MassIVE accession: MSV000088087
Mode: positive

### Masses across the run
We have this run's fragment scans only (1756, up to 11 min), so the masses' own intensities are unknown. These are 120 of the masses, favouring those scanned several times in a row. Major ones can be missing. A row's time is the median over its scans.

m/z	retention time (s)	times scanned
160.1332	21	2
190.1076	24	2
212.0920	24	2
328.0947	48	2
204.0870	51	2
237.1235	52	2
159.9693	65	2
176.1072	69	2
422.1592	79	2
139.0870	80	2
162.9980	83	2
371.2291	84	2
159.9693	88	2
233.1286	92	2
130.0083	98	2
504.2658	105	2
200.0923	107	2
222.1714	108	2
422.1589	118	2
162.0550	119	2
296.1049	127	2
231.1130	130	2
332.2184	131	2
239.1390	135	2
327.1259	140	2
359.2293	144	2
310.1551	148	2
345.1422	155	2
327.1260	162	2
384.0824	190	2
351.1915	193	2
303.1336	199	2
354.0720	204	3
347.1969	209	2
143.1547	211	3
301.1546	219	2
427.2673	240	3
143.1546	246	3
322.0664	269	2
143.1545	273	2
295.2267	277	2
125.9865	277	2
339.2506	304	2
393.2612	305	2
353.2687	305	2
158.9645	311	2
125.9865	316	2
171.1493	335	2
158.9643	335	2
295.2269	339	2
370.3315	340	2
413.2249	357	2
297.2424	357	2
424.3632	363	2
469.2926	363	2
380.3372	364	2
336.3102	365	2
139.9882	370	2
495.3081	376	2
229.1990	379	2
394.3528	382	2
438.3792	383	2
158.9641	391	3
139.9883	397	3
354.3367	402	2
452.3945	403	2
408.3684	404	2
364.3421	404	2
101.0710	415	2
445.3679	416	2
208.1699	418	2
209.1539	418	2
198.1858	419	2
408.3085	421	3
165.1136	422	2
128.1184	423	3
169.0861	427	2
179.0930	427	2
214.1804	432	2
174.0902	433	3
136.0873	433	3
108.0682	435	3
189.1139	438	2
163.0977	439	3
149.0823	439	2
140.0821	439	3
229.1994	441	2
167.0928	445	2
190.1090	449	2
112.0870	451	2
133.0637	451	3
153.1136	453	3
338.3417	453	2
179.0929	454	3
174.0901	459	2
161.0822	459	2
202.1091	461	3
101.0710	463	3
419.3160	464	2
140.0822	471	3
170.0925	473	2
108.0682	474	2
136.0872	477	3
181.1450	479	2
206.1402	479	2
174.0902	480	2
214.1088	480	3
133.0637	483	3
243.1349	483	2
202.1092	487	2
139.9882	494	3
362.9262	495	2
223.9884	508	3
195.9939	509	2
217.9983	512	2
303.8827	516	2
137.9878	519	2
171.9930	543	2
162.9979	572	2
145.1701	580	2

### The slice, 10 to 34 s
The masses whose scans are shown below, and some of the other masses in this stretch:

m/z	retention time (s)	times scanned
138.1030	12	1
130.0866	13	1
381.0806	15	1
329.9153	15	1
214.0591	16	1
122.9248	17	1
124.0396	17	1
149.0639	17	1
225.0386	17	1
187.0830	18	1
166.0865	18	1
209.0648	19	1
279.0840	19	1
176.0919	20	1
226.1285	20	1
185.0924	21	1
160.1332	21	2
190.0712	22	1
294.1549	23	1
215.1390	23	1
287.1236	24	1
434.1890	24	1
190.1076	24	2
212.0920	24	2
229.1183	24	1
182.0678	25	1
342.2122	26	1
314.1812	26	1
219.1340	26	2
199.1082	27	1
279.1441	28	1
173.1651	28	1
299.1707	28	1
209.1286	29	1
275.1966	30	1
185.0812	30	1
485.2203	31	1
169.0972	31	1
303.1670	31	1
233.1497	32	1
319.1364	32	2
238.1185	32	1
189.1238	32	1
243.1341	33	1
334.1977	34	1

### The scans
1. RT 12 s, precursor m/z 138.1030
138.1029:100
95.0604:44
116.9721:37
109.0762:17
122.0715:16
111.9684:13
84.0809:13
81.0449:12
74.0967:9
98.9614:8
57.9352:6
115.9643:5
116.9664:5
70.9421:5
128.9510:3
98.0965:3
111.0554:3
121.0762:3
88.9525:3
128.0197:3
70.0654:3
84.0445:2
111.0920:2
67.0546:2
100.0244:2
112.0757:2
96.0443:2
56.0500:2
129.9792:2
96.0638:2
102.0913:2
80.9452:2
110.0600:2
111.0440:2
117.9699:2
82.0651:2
Ion C7H12N3+, likely [M+H]+ of C7H11N3; structure open.

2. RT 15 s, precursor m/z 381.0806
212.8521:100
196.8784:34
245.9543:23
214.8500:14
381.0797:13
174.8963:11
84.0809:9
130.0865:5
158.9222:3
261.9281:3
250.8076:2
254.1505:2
Likely inorganic or metal-containing ion.

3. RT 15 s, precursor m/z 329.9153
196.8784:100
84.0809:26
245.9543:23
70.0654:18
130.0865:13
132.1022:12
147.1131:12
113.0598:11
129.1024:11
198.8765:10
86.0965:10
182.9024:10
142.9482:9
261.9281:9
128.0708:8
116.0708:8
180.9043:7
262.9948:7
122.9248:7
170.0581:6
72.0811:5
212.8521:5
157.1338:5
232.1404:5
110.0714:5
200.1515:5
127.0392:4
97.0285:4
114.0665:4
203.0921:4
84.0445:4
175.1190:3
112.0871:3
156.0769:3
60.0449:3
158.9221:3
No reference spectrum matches. No formula scored well. Low-mass fragments fit 129.1024 C6H13N2O+, 113.0598 C6H9O2+, 86.0965 C5H12N+, 84.0809 C5H10N+, 70.0654 C4H8N+. Possible markers: 84.0809 (lysine or pipecolate immonium), 70.0654 (proline immonium).

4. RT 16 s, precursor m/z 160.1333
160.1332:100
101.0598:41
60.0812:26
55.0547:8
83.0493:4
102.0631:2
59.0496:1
Ion formula C8H18NO2+; adduct and structure open.

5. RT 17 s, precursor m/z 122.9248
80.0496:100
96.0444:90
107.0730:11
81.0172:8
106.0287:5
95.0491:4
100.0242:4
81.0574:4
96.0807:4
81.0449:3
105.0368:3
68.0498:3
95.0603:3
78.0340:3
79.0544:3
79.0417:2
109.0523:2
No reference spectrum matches. No formula scored well.

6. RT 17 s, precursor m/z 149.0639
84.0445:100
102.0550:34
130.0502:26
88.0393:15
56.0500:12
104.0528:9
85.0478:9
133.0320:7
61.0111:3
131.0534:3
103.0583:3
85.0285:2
C5H9NO4, seen as [M+H]+; assigned to glutamic acid, NC(CCC(=O)O)C(=O)O. Class: Carboxylic acids and derivatives. What was isolated is the M+1 isotope of that ion.

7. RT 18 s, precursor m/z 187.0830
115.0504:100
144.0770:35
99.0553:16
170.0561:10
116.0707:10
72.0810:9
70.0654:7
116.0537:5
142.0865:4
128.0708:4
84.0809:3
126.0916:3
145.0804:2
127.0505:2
Ion C6H11N4O3+, likely [M+H]+ of C6H10N4O3; structure open.

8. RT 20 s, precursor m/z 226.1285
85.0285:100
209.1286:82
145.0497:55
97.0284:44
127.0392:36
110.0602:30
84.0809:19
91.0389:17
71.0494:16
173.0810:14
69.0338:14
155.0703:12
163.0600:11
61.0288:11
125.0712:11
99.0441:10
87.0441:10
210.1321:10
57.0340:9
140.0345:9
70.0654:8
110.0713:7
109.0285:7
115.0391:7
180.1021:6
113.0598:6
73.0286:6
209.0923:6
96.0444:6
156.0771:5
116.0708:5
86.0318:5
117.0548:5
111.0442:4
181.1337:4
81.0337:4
Ion formula C8H20NO6+; adduct and structure open.

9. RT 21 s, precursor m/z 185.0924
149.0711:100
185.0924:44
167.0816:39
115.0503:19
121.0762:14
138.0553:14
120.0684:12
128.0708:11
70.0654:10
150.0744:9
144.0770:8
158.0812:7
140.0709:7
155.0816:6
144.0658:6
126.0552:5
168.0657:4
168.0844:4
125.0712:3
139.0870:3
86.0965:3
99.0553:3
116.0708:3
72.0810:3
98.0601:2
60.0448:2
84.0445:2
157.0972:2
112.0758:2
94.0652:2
Ion C8H13N2O3+, likely [M+H]+ of C8H12N2O3; structure open.

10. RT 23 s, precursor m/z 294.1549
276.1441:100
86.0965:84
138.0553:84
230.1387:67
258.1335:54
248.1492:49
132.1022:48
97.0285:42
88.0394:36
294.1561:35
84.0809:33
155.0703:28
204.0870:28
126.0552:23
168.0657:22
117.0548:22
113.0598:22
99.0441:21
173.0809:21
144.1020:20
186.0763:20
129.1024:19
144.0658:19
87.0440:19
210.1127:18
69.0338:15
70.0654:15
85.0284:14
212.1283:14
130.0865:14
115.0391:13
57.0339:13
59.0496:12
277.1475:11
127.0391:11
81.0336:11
Ion C12H24NO7+, likely [M+H]+ of C12H23NO7; structure open.
Structure candidates for C12H23NO7 [M+H]+, most likely first:
  CC(C)CC(NCC(=O)C(O)C(O)C(O)CO)C(=O)O 0.06
  CC(C)CC(N)C(=O)OCC(=O)C(O)C(O)C(O)CO 0.04
  CC(C)(C)C(N)C(=O)OCC(=O)C(O)C(O)C(O)CO 0.04
  other 0.86

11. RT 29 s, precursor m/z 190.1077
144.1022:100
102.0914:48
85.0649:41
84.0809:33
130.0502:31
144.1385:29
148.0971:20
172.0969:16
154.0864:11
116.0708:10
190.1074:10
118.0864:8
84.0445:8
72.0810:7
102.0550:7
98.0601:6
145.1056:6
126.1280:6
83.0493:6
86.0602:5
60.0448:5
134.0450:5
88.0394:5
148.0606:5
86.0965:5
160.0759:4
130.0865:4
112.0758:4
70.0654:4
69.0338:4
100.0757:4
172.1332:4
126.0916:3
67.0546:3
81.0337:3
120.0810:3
Ion formula C8H16NO4+; adduct and structure open. Class: Carboxylic acids and derivatives.

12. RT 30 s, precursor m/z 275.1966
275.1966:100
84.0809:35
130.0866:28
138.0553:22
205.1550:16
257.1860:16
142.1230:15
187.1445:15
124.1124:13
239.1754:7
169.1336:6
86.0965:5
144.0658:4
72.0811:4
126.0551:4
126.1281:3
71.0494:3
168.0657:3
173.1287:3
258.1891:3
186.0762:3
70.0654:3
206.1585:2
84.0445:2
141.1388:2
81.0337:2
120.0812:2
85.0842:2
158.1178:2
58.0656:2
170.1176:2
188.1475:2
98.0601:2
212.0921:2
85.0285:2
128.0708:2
Ion C13H27N2O4+, likely [M+H]+ of C13H26N2O4; structure open. Class: Carboxylic acids and derivatives.
Structure candidates for C13H26N2O4 [M+H]+, most likely first:
  CCCC(=O)NC(CCCCNCC(C)O)C(=O)O (in silico) 0.13
  other 0.87

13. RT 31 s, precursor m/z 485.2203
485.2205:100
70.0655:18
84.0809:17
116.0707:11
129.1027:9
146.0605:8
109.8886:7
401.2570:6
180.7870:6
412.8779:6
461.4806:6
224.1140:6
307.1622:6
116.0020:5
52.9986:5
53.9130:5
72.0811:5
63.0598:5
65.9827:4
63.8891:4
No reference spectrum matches. No formula scored well. Low-mass fragments fit 129.1027 C6H13N2O+, 116.0707 C5H10NO2+, 84.0809 C5H10N+, 72.0811 C4H10N+, 70.0655 C4H8N+. Possible markers: 84.0809 (lysine or pipecolate immonium), 70.0655 (proline immonium).

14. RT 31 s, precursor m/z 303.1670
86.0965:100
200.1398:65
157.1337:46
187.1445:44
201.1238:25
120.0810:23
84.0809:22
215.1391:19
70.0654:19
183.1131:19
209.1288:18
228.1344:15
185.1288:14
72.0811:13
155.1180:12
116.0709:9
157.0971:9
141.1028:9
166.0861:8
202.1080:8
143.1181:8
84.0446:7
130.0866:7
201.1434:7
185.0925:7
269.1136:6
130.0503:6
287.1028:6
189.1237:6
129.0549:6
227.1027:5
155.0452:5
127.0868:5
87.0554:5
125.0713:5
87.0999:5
Ion C12H23N4O5+, likely [M+H]+ of C12H22N4O5; structure open.

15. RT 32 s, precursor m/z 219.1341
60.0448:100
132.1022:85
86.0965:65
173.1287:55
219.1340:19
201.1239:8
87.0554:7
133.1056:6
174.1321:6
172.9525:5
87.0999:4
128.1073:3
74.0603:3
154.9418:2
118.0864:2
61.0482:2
Level 2: Serylleucine | C9H18N2O4 | [M+H]+ | CC(C)CC(NC(=O)C(N)CO)C(=O)O No standard was run, so an isomer is possible. Class: Organic acids and derivatives / Carboxylic acids and derivatives.

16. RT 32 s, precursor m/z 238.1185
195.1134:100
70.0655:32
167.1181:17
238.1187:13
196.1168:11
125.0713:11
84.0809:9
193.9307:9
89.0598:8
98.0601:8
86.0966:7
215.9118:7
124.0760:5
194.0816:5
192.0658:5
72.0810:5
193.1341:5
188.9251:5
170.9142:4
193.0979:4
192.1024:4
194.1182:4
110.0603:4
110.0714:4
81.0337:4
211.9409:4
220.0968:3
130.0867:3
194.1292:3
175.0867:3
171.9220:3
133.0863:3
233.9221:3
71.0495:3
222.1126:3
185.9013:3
Ion formula C11H16N3O3+; adduct and structure open.

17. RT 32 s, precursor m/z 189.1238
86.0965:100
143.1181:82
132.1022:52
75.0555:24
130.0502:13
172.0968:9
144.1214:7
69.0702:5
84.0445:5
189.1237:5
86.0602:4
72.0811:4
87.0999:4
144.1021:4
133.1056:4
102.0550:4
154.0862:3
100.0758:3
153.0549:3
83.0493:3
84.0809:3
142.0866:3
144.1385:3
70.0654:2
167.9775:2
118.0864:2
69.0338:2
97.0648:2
Ion C8H17N2O3+, likely [M+H]+ of C8H16N2O3; structure open. Class: Carboxylic acids and derivatives.
Structure candidates for C8H16N2O3 [M+H]+, most likely first:
  Gly-Ile, CCC(C)C(NC(=O)CN)C(=O)O 0.15
  Gly-Leu, CC(C)CC(NC(=O)CN)C(=O)O 0.12
  other 0.73

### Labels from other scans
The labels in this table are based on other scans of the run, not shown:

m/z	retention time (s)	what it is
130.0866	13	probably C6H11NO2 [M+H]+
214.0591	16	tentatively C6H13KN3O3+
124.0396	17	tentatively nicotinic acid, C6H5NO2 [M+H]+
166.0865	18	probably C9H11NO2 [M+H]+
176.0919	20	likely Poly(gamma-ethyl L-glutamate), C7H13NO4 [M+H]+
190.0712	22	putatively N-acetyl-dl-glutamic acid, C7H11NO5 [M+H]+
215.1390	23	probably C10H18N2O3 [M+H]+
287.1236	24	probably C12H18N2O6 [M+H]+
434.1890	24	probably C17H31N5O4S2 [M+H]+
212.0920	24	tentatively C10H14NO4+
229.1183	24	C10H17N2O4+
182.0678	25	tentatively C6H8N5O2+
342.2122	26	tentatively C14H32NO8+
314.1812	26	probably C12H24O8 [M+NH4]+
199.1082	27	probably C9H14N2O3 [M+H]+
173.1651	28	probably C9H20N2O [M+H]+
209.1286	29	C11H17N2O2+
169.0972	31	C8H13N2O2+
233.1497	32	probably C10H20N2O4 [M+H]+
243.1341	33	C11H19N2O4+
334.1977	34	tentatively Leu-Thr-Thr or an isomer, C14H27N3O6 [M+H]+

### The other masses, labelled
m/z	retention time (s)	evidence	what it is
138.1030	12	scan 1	probably C7H11N3 [M+H]+
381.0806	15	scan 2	probably an inorganic or metal-containing ion
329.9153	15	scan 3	unknown
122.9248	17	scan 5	unknown
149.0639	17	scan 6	perhaps an isotope peak of C5H10NO4+
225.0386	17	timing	probably [M+K]+ of the molecule that gives 187.0830 (C6H10N4O3)
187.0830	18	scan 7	probably C6H10N4O3 [M+H]+
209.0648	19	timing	probably [M+Na]+ of the molecule that gives 187.0830 (C6H10N4O3)
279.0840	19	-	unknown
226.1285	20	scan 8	C8H20NO6+
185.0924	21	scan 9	probably C8H12N2O3 [M+H]+
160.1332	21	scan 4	C8H18NO2+
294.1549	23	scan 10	probably C12H23NO7 [M+H]+
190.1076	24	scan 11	C8H16NO4+
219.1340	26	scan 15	putatively Serylleucine or an isomer, C9H18N2O4 [M+H]+
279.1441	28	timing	probably [M+H-H2O]+ of the molecule that gives 314.1812 (C12H24O8)
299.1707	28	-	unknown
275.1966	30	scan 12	probably C13H26N2O4 [M+H]+
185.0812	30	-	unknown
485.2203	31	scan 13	unknown
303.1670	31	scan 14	probably C12H22N4O5 [M+H]+
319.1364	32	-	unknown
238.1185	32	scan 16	C11H16N3O3+
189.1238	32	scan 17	probably C8H16N2O3 [M+H]+

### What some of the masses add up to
- At 18 s, 3 masses probably come from one molecule, C6H10N4O3: 187.0830 [M+H]+, 209.0648 [M+Na]+ and 225.0386 [M+K]+.
- At 26 s, 2 masses probably come from one molecule, C12H24O8: 314.1812 [M+NH4]+ and 279.1441 [M+H-H2O]+.